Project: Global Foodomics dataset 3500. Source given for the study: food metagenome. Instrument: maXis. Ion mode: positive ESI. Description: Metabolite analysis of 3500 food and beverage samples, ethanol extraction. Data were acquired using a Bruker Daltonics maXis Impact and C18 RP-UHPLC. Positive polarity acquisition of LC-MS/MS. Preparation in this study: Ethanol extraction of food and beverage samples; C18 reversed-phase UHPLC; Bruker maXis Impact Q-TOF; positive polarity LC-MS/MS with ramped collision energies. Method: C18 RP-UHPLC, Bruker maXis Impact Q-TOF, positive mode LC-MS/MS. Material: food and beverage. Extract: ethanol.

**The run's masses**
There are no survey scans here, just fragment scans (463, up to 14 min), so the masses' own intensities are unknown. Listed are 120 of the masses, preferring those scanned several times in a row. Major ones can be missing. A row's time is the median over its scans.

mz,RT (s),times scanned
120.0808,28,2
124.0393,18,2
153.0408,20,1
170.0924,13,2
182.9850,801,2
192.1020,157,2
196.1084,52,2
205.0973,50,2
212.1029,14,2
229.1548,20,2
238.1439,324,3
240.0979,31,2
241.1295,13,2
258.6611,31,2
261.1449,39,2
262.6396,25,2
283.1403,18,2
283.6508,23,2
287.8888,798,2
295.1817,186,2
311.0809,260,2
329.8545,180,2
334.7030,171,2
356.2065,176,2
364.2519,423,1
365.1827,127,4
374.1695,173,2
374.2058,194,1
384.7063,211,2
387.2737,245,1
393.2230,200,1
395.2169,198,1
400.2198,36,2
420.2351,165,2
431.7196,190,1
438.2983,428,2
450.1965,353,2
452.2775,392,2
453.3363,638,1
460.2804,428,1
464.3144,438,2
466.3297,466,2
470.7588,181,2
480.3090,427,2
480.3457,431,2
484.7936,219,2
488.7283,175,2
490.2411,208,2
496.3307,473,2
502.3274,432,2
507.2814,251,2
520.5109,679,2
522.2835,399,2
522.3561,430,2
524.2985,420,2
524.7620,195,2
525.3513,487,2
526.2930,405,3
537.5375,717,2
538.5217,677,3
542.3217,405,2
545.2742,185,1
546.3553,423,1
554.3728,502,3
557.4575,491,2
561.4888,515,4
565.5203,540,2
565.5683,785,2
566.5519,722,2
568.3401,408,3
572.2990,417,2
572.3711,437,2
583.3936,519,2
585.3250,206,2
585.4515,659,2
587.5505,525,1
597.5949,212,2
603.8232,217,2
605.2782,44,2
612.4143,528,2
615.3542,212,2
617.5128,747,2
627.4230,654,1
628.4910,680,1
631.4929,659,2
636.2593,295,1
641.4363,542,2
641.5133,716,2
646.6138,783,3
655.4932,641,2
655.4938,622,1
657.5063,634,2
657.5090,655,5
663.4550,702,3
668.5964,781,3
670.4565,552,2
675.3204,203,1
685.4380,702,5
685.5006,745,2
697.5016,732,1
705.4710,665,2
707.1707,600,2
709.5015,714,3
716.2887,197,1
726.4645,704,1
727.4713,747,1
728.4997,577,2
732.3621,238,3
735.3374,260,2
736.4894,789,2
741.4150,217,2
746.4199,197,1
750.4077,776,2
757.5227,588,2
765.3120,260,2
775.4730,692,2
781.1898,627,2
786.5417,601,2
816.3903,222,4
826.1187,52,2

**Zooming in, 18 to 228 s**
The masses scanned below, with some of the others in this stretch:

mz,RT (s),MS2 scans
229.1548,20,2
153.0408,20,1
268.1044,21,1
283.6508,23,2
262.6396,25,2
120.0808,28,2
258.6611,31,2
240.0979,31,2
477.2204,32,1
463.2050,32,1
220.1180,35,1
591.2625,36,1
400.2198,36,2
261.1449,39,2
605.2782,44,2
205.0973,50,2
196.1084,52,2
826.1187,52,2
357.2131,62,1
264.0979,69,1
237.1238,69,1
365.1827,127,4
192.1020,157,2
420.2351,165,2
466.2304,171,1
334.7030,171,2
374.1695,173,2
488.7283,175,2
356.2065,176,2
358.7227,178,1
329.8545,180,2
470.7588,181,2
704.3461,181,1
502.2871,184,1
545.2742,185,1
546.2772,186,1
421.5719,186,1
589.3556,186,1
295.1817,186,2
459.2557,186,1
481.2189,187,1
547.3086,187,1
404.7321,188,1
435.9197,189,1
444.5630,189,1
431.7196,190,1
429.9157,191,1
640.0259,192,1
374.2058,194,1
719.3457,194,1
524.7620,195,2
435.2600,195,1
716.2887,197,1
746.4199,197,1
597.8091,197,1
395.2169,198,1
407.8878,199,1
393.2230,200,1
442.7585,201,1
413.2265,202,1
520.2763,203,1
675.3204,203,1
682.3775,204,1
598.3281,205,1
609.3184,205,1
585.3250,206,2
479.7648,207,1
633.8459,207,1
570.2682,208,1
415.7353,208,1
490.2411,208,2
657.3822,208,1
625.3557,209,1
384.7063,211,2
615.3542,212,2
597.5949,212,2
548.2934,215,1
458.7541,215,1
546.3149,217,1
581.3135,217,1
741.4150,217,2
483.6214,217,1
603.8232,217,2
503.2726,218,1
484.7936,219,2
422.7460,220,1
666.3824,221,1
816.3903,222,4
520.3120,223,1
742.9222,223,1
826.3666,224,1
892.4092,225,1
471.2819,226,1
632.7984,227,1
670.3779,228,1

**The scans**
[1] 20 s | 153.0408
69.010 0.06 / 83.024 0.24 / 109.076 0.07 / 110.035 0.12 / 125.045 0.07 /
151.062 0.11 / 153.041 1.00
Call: C5H5N4O2+; most likely C5H4N4O2 as [M+H]+. No structure assigned.
Ranked candidates for C5H4N4O2 [M+H]+: 0.09 5-hydroxy-1H-triazolo[1,5-a]pyrimidin-7-one, O=c1cc(O)nc2cn[nH]n12 | 0.06 5-amino-6H-[1,3]oxazolo[4,5-d]pyrimidin-7-one, Nc1nc2ncoc2c(=O)[nH]1 | 0.04 5-amino-6H-[1,3]oxazolo[5,4-d]pyrimidin-7-one, Nc1nc2ocnc2c(=O)[nH]1 | 0.04 3-hydroxy-7H-purin-6-one, O=c1ncn(O)c2nc[nH]c12 | 0.77 something else
Peak assignments: 153.041 precursor | 125.045 C4H5N4O+ | 110.035 C4H4N3O+ | 83.024 C3H3N2O+

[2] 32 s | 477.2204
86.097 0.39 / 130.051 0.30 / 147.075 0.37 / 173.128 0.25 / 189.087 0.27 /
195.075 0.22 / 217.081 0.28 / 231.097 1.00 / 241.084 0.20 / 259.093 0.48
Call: C19H33N4O10+; most likely C19H32N4O10 as [M+H]+. No structure assigned.
Peak assignments: 259.093 C10H15N2O6+ | 241.084 C13H11N3O2+• | 231.097 C9H15N2O5+ | 217.081 C8H13N2O5+ | 189.087 C7H13N2O4+ | 173.128 C8H17N2O2+ | 86.097 C5H12N+

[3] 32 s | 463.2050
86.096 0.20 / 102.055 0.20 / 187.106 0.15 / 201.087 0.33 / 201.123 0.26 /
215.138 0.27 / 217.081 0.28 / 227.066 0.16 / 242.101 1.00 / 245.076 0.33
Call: Fragments with one fitting formula: 102.055 C4H8NO2+, 86.096 C5H12N+. Often a marker: 86.096 (leucine or isoleucine immonium); isomers are possible.

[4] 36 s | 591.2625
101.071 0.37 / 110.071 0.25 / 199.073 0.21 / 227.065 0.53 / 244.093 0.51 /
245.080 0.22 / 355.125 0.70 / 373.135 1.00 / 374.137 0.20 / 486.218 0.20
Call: C23H39N6O12+; most likely C23H38N6O12 as [M+H]+. No structure assigned. Class: Polypeptides.
Ranked candidates for C23H38N6O12 [M+H]+: 0.11 CCC(C)C(NC(=O)C(CCC(N)=O)NC(=O)C(CC(=O)O)NC(=O)C(N)CCC(=O)O)C(=O)NC(CO)C(=O)O (in silico) | 0.89 something else
Peak assignments: 486.218 C20H32N5O9+ | 245.080 C14H13O4+ | 244.093 C9H14N3O5+ | 227.065 C7H9N5O4+• | 199.073 C9H7N6+ | 110.071 C5H8N3+ | 101.071 C4H9N2O+

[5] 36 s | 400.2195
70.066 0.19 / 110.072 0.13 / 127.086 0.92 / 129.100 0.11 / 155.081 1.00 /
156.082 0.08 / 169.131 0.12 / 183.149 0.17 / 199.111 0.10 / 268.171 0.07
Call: C17H30N5O6+; most likely C17H29N5O6 as [M+H]+. No structure assigned. Class: Polypeptides.
Ranked candidates for C17H29N5O6 [M+H]+: 0.07 CC(C)CC(NC(=O)C1CCCN1C(=O)CN)C(=O)NC(CC(N)=O)C(=O)O (in silico) | 0.03 CCC(C)C(NC(=O)C1CCCN1C(=O)CN)C(=O)NC(CC(N)=O)C(=O)O (in silico) | 0.90 something else
Peak assignments: 199.111 C14H15O+ | 183.149 C10H19N2O+ | 155.081 C7H11N2O2+ | 127.086 C6H11N2O+ | 110.072 C5H8N3+ | 70.066 C4H8N+

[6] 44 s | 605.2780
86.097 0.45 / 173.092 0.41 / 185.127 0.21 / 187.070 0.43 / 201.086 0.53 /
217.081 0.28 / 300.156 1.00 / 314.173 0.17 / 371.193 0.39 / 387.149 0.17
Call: C24H41N6O12+; most likely C24H40N6O12 as [M+H]+. No structure assigned. Class: Polypeptides.
Peak assignments: 371.193 C16H27N4O6+ | 217.081 C6H11N5O4+• | 201.086 C8H13N2O4+ | 187.070 C5H9N5O3+• | 173.092 C7H13N2O3+ | 86.097 C5H12N+

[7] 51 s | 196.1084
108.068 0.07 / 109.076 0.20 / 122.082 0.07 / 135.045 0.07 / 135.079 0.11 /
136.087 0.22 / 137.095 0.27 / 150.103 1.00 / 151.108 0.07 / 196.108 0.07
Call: C9H14N3O2+; most likely C9H13N3O2 as [M+H]+. No structure assigned. Class: Carboxylic acids and derivatives.
Peak assignments: 196.108 precursor | 150.103 C8H12N3+ | 137.095 C7H11N3+• | 136.087 C7H10N3+ | 135.079 C7H9N3+• | 109.076 C6H9N2+

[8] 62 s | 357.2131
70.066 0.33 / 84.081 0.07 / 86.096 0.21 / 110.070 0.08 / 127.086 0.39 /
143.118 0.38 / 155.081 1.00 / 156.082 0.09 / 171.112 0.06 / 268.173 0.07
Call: C16H29N4O5+; most likely C16H28N4O5 as [M+H]+. No structure assigned. Class: Polypeptides.
Ranked candidates for C16H28N4O5 [M+H]+: 0.08 CCC(C)C(NC(=O)CNC(=O)C1CCCN1)C(=O)NC(C)C(=O)O (in silico) | 0.03 CC(C)CC(NC(=O)CNC(=O)C1CCCN1)C(=O)NC(C)C(=O)O (in silico) | 0.89 something else
Peak assignments: 171.112 C8H15N2O2+ | 155.081 C7H11N2O2+ | 143.118 C7H15N2O+ | 127.086 C6H11N2O+ | 86.096 C5H12N+ | 84.081 C5H10N+ | 70.066 C4H8N+

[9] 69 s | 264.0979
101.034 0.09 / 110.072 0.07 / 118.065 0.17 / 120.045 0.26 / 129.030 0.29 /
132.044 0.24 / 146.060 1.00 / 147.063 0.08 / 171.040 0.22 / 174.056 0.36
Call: Best ion formula, uncertain: C12H14N3O4+.
Peak assignments: 171.040 C6H7N2O4+ | 146.060 C9H8NO+ | 132.044 C8H6NO+ | 129.030 C4H5N2O3+ | 120.045 C7H6NO+ | 118.065 C8H8N+ | 110.072 C5H8N3+ | 101.034 C3H5N2O2+

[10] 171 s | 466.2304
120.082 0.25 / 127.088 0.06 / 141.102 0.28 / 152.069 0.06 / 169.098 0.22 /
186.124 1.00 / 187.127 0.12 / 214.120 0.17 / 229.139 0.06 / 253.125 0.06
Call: C21H32N5O7+; most likely C21H31N5O7 as [M+H]+. No structure assigned. Class: Polypeptides.
Ranked candidates for C21H31N5O7 [M+H]+: 0.21 CC(C)C(NC(=O)C(N)CC(N)=O)C(=O)NC(Cc1ccccc1)C(=O)NC(CO)C(=O)O (in silico) | 0.79 something else
Peak assignments: 186.124 C8H16N3O2+ | 169.098 C8H13N2O2+ | 141.102 C7H13N2O+ | 120.082 C8H10N+

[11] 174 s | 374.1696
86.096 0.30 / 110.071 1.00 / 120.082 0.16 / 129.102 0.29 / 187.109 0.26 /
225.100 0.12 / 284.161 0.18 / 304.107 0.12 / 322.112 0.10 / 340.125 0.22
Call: Fragments with one fitting formula: 129.102 C6H13N2O+, 110.071 C5H8N3+, 86.096 C5H12N+. Often a marker: 110.071 (histidine immonium), 86.096 (leucine or isoleucine immonium); isomers are possible.

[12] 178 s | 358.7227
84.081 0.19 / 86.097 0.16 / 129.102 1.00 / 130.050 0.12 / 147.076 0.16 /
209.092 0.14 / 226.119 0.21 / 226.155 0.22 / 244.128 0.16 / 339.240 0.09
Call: Fragments with one fitting formula: 147.076 C5H11N2O3+, 130.050 C5H8NO3+, 129.102 C6H13N2O+, 86.097 C5H12N+, 84.081 C5H10N+. Often a marker: 86.097 (leucine or isoleucine immonium), 84.081 (lysine or pipecolate immonium); isomers are possible.

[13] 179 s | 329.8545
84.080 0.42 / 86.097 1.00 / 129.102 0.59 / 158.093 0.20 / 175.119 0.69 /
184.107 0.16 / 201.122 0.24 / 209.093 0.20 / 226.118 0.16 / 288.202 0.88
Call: Fragments with one fitting formula: 129.102 C6H13N2O+, 86.097 C5H12N+, 84.080 C5H10N+. Often a marker: 86.097 (leucine or isoleucine immonium), 84.080 (lysine or pipecolate immonium); isomers are possible.

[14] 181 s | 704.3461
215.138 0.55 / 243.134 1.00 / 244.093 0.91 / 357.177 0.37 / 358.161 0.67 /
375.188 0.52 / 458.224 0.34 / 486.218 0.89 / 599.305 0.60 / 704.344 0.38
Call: C29H50N7O13+; most likely C29H49N7O13 as [M+H]+. No structure assigned. Class: Carboxylic acids and derivatives.
Peak assignments: 704.344 precursor | 599.305 C26H43N6O10+ | 375.188 C15H27N4O7+ | 357.177 C15H25N4O6+ | 244.093 C9H14N3O5+ | 215.138 C10H19N2O3+

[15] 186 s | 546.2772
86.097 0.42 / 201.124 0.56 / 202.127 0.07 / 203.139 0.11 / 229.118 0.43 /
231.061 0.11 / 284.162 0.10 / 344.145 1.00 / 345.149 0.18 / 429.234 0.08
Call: C23H40N5O10+; most likely C23H39N5O10 as [M+H]+. No structure assigned. Class: Polypeptides.
Peak assignments: 429.234 C19H33N4O7+ | 344.145 C14H22N3O7+ | 231.061 C8H11N2O6+ | 229.118 C10H17N2O4+ | 203.139 C9H19N2O3+ | 201.124 C9H17N2O3+ | 86.097 C5H12N+

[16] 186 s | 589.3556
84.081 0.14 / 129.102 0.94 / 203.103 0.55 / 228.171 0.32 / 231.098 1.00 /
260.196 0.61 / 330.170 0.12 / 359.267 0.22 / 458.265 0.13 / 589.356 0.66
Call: Fragments with one fitting formula: 129.102 C6H13N2O+, 84.081 C5H10N+.

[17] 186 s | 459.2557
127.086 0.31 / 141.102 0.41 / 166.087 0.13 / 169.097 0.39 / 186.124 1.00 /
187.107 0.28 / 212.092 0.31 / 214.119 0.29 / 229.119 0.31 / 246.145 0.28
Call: C19H35N6O7+; most likely C19H34N6O7 as [M+H]+. No structure assigned. Class: Polypeptides.
Ranked candidates for C19H34N6O7 [M+H]+: 0.07 CC(C)CC(NC(=O)C(CC(N)=O)NC(=O)C(NC(=O)C(N)CC(N)=O)C(C)C)C(=O)O (in silico) | 0.05 CCC(C)C(NC(=O)C(CC(N)=O)NC(=O)C(NC(=O)C(N)CC(N)=O)C(C)C)C(=O)O (in silico) | 0.88 something else
Peak assignments: 246.145 C10H20N3O4+ | 214.119 C9H16N3O3+ | 212.092 C10H14NO4+ | 187.107 C8H15N2O3+ | 186.124 C8H16N3O2+ | 169.097 C8H13N2O2+ | 166.087 C9H12NO2+ | 141.102 C7H13N2O+ | 127.086 C6H11N2O+

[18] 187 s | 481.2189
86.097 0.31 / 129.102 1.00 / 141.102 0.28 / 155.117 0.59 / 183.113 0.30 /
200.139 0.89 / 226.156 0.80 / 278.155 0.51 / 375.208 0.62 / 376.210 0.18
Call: Fragments with one fitting formula: 141.102 C7H13N2O+, 129.102 C6H13N2O+.

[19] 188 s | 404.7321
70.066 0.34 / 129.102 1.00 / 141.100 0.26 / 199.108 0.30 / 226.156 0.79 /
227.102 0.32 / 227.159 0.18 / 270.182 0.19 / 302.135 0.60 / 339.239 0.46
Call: Fragments with one fitting formula: 70.066 C4H8N+. Often a marker: 70.066 (proline immonium); isomers are possible.

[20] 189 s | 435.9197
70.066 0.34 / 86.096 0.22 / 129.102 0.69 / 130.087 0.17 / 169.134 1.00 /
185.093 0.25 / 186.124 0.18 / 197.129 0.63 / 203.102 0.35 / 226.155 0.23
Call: Fragments with one fitting formula: 169.134 C9H17N2O+, 130.087 C6H12NO2+, 129.102 C6H13N2O+, 86.096 C5H12N+. Often a marker: 86.096 (leucine or isoleucine immonium); isomers are possible.

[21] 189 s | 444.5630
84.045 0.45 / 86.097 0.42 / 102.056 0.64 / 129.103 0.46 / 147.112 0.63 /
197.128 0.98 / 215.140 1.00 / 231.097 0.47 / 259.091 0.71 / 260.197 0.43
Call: Fragments with one fitting formula: 147.112 C6H15N2O2+, 129.103 C6H13N2O+, 86.097 C5H12N+. Often a marker: 86.097 (leucine or isoleucine immonium); isomers are possible.

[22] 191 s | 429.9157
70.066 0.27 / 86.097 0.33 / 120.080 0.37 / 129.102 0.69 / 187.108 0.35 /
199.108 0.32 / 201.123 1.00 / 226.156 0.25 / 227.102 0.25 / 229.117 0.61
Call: Fragments with one fitting formula: 129.102 C6H13N2O+, 120.080 C8H10N+, 86.097 C5H12N+. Often a marker: 120.080 (phenylalanine immonium), 86.097 (leucine or isoleucine immonium); isomers are possible.

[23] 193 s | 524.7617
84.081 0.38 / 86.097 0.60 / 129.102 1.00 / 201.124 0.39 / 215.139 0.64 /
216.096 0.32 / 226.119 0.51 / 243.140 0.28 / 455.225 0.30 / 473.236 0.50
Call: Fragments with one fitting formula: 129.102 C6H13N2O+, 86.097 C5H12N+, 84.081 C5H10N+. Often a marker: 86.097 (leucine or isoleucine immonium), 84.081 (lysine or pipecolate immonium); isomers are possible.

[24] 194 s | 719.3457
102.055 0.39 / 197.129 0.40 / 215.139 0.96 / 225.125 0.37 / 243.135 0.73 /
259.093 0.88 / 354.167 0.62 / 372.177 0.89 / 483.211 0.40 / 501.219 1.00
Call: C30H51N6O14+; most likely C30H50N6O14 as [M+H]+. No structure assigned. Class: Polypeptides.
Peak assignments: 372.177 C16H26N3O7+ | 354.167 C16H24N3O6+ | 215.139 C10H19N2O3+ | 197.129 C10H17N2O2+ | 102.055 C4H8NO2+

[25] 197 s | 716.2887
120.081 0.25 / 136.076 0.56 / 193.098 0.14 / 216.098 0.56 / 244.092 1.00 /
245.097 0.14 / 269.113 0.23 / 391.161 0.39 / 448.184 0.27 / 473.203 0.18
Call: C32H42N7O12+; most likely C32H41N7O12 as [M+H]+. No structure assigned.
Ranked candidates for C32H41N7O12 [M+H]+: 0.20 NC(=O)CC(N)C(=O)NC(CCC(=O)O)C(=O)NC(Cc1ccccc1)C(=O)NCC(=O)NC(Cc1ccc(O)cc1)C(=O)NC(CO)C(=O)O (in silico) | 0.80 something else
Peak assignments: 269.113 C12H17N2O5+ | 244.092 C9H14N3O5+ | 216.098 C8H14N3O4+ | 136.076 C8H10NO+ | 120.081 C8H10N+

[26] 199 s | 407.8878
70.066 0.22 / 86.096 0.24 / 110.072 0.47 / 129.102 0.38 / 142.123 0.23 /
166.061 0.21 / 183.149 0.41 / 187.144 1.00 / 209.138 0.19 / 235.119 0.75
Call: Fragments with one fitting formula: 142.123 C8H16NO+, 129.102 C6H13N2O+, 86.096 C5H12N+, 70.066 C4H8N+. Often a marker: 86.096 (leucine or isoleucine immonium), 70.066 (proline immonium); isomers are possible.

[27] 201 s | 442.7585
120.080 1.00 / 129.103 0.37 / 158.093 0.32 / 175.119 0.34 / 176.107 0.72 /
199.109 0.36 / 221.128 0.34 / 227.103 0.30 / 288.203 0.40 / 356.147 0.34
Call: Fragments with one fitting formula: 120.080 C8H10N+. Often a marker: 120.080 (phenylalanine immonium); isomers are possible.

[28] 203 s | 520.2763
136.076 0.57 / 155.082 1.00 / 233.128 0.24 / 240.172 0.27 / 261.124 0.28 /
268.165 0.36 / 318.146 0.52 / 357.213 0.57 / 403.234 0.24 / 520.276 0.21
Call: C25H38N5O7+; most likely C25H37N5O7 as [M+H]+. No structure assigned. Class: Polypeptides.
Ranked candidates for C25H37N5O7 [M+H]+: 0.11 CC(C)CC(NC(=O)CNC(=O)C1CCCN1C(=O)C(N)Cc1ccc(O)cc1)C(=O)NC(C)C(=O)O (in silico) | 0.05 CCC(C)C(NC(=O)CNC(=O)C1CCCN1C(=O)C(N)Cc1ccc(O)cc1)C(=O)NC(C)C(=O)O (in silico) | 0.84 something else
Peak assignments: 520.276 precursor | 403.234 C21H31N4O4+ | 357.213 C16H29N4O5+ | 268.165 C13H22N3O3+ | 261.124 C14H17N2O3+ | 233.128 C13H17N2O2+ | 155.082 C7H11N2O2+ | 136.076 C8H10NO+

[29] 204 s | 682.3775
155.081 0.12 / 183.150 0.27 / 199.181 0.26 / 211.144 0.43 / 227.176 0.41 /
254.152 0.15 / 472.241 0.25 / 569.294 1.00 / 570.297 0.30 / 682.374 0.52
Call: Unknown.

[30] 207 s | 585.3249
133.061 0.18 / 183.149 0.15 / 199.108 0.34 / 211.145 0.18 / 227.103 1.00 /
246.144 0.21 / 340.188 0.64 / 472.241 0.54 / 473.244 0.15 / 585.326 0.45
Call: C26H45N6O9+; most likely C26H44N6O9 as [M+H]+. No structure assigned.
Ranked candidates for C26H44N6O9 [M+H]+: 0.11 CCC(C)C(N)C(=O)N1CCCC1C(=O)NC(CCC(=O)O)C(=O)NC(C(=O)NC(CC(N)=O)C(=O)O)C(C)CC (in silico) | 0.04 CCC(C)C(N)C(=O)N1CCCC1C(=O)NC(CCC(=O)O)C(=O)NC(CC(C)C)C(=O)NC(CC(N)=O)C(=O)O (in silico) | 0.85 something else
Peak assignments: 585.326 precursor | 246.144 C10H20N3O4+ | 199.108 C9H15N2O3+ | 183.149 C10H19N2O+ | 133.061 C4H9N2O3+

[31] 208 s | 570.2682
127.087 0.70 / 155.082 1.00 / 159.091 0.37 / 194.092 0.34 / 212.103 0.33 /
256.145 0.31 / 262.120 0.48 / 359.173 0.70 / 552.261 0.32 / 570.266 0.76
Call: Fragments with one fitting formula: 159.091 C10H11N2+, 155.082 C7H11N2O2+, 127.087 C6H11N2O+. Often a marker: 159.091 (tryptophan immonium); isomers are possible. Ranked ion formulas (unconfirmed): C27H36N7O7+, score 0.09.

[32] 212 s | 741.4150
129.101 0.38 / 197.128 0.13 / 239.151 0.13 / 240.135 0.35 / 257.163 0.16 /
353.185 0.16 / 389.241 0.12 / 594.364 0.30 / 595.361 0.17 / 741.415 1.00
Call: Unassigned.

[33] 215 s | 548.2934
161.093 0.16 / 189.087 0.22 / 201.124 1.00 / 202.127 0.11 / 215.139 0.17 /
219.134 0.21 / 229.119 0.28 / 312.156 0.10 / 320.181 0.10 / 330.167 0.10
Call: C23H42N5O10+; most likely C23H41N5O10 as [M+H]+. No structure assigned.
Peak assignments: 330.167 C14H24N3O6+ | 320.181 C13H26N3O6+ | 312.156 C14H22N3O5+ | 229.119 C10H17N2O4+ | 219.134 C9H19N2O4+ | 215.139 C10H19N2O3+ | 201.124 C9H17N2O3+ | 189.087 C7H13N2O4+ | 161.093 C6H13N2O3+

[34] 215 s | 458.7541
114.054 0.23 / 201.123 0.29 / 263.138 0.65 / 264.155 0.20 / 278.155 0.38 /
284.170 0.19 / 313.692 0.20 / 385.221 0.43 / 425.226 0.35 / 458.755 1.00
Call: Unknown.

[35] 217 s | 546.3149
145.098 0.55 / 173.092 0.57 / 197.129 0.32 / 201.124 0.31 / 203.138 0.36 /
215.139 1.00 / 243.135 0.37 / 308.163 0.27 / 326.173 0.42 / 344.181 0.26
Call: C24H44N5O9+; most likely C24H43N5O9 as [M+H]+. No structure assigned. Class: Carboxylic acids and derivatives.
Peak assignments: 344.181 C15H26N3O6+ | 326.173 C17H26O6+• | 308.163 C17H24O5+• | 243.135 C11H19N2O4+ | 215.139 C10H19N2O3+ | 203.138 C9H19N2O3+ | 201.124 C9H17N2O3+ | 197.129 C10H17N2O2+ | 173.092 C7H13N2O3+ | 145.098 C6H13N2O2+

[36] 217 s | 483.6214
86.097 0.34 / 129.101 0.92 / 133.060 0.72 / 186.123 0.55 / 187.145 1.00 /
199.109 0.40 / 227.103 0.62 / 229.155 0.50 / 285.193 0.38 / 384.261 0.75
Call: Fragments with one fitting formula: 86.097 C5H12N+. Often a marker: 86.097 (leucine or isoleucine immonium); isomers are possible.

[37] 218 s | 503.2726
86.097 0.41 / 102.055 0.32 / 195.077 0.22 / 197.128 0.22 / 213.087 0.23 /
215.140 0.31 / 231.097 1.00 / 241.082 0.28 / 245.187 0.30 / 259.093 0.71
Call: C22H39N4O9+; most likely C22H38N4O9 as [M+H]+. No structure assigned.
Peak assignments: 259.093 C10H15N2O6+ | 245.187 C12H25N2O3+ | 241.082 C10H13N2O5+ | 231.097 C9H15N2O5+ | 213.087 C9H13N2O4+ | 197.128 C10H17N2O2+ | 195.077 C9H11N2O3+ | 102.055 C4H8NO2+ | 86.097 C5H12N+

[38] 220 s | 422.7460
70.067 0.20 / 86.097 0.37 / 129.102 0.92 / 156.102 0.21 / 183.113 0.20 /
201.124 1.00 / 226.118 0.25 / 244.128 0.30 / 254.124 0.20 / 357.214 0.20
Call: Fragments with one fitting formula: 156.102 C8H14NO2+, 86.097 C5H12N+. Often a marker: 86.097 (leucine or isoleucine immonium); isomers are possible.

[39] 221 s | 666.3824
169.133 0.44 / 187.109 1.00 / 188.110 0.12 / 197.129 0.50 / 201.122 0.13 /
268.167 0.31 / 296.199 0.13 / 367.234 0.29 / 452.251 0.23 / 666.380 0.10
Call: Best ion formula, uncertain: C31H52N7O9+.
Peak assignments: 666.380 precursor | 452.251 C21H34N5O6+ | 367.234 C18H31N4O4+ | 201.122 C9H17N2O3+ | 197.129 C10H17N2O2+ | 187.109 C8H15N2O3+ | 169.133 C9H17N2O+

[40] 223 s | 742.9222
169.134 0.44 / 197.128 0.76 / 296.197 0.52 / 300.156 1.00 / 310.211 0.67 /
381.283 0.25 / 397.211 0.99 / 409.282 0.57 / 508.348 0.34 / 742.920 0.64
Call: Fragments with one fitting formula: 169.134 C9H17N2O+.

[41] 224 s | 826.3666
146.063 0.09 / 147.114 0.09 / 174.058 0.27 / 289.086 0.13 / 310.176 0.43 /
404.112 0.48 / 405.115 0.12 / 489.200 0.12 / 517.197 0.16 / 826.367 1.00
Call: Unassigned.

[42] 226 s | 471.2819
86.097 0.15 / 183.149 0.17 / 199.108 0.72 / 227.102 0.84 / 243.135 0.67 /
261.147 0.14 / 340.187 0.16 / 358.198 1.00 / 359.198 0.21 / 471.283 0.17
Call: C22H39N4O7+; most likely C22H38N4O7 as [M+H]+. No structure assigned.
Peak assignments: 471.283 precursor | 358.198 C16H28N3O6+ | 340.187 C16H26N3O5+ | 261.147 C14H19N3O2+• | 243.135 C11H19N2O4+ | 227.102 C10H15N2O4+ | 199.108 C9H15N2O3+ | 183.149 C10H19N2O+ | 86.097 C5H12N+

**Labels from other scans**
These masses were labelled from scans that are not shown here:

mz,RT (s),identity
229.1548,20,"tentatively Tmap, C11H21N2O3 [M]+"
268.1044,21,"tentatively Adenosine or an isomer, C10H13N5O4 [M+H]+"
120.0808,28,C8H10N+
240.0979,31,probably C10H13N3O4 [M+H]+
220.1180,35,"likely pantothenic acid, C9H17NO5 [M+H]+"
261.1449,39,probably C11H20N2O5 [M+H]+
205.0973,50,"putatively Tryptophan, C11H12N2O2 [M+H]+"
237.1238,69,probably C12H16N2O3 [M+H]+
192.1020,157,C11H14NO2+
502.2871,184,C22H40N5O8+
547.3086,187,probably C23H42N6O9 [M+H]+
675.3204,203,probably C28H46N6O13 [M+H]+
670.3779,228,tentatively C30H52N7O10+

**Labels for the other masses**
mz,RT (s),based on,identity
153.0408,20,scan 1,probably C5H4N4O2 [M+H]+
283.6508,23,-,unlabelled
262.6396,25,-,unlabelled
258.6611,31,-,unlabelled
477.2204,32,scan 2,probably C19H32N4O10 [M+H]+
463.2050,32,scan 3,unlabelled
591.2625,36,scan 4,probably C23H38N6O12 [M+H]+
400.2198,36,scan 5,probably C17H29N5O6 [M+H]+
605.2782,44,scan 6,probably C24H40N6O12 [M+H]+
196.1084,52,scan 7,probably C9H13N3O2 [M+H]+
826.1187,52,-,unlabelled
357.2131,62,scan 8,probably C16H28N4O5 [M+H]+
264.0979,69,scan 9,tentatively C12H14N3O4+
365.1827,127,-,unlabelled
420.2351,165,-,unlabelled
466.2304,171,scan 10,probably C21H31N5O7 [M+H]+
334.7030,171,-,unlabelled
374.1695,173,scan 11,unlabelled
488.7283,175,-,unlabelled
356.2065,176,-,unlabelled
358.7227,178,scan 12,unlabelled
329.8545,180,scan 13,unlabelled
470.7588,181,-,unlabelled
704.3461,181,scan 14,probably C29H49N7O13 [M+H]+
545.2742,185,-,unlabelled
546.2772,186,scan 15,probably C23H39N5O10 [M+H]+
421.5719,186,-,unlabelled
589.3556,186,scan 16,unlabelled
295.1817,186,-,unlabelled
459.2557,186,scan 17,probably C19H34N6O7 [M+H]+
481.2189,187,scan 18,unlabelled
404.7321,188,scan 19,unlabelled
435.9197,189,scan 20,unlabelled
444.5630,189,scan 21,unlabelled
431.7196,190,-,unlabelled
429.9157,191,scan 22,unlabelled
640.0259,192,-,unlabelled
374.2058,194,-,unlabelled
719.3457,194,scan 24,probably C30H50N6O14 [M+H]+
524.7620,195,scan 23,unlabelled
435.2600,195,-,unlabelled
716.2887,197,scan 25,probably C32H41N7O12 [M+H]+
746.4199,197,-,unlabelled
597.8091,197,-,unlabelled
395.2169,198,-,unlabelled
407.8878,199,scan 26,unlabelled
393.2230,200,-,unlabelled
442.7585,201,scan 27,unlabelled
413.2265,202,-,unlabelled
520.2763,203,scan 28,probably C25H37N5O7 [M+H]+
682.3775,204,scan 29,unlabelled
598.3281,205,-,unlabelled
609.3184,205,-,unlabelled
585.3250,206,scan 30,probably C26H44N6O9 [M+H]+
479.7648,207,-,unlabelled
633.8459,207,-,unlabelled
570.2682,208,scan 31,unlabelled
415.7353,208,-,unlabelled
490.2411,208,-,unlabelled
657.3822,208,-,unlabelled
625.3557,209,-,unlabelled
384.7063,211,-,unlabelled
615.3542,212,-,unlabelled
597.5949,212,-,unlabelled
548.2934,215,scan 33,probably C23H41N5O10 [M+H]+
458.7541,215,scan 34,unlabelled
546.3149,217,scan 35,probably C24H43N5O9 [M+H]+
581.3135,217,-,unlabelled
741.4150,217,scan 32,unlabelled
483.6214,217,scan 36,unlabelled
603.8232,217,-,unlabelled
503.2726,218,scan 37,probably C22H38N4O9 [M+H]+
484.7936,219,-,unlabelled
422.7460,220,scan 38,unlabelled
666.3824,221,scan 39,tentatively C31H52N7O9+
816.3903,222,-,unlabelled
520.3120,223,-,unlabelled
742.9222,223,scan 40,unlabelled
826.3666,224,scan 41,unlabelled
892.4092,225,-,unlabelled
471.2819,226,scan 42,probably C22H38N4O7 [M+H]+
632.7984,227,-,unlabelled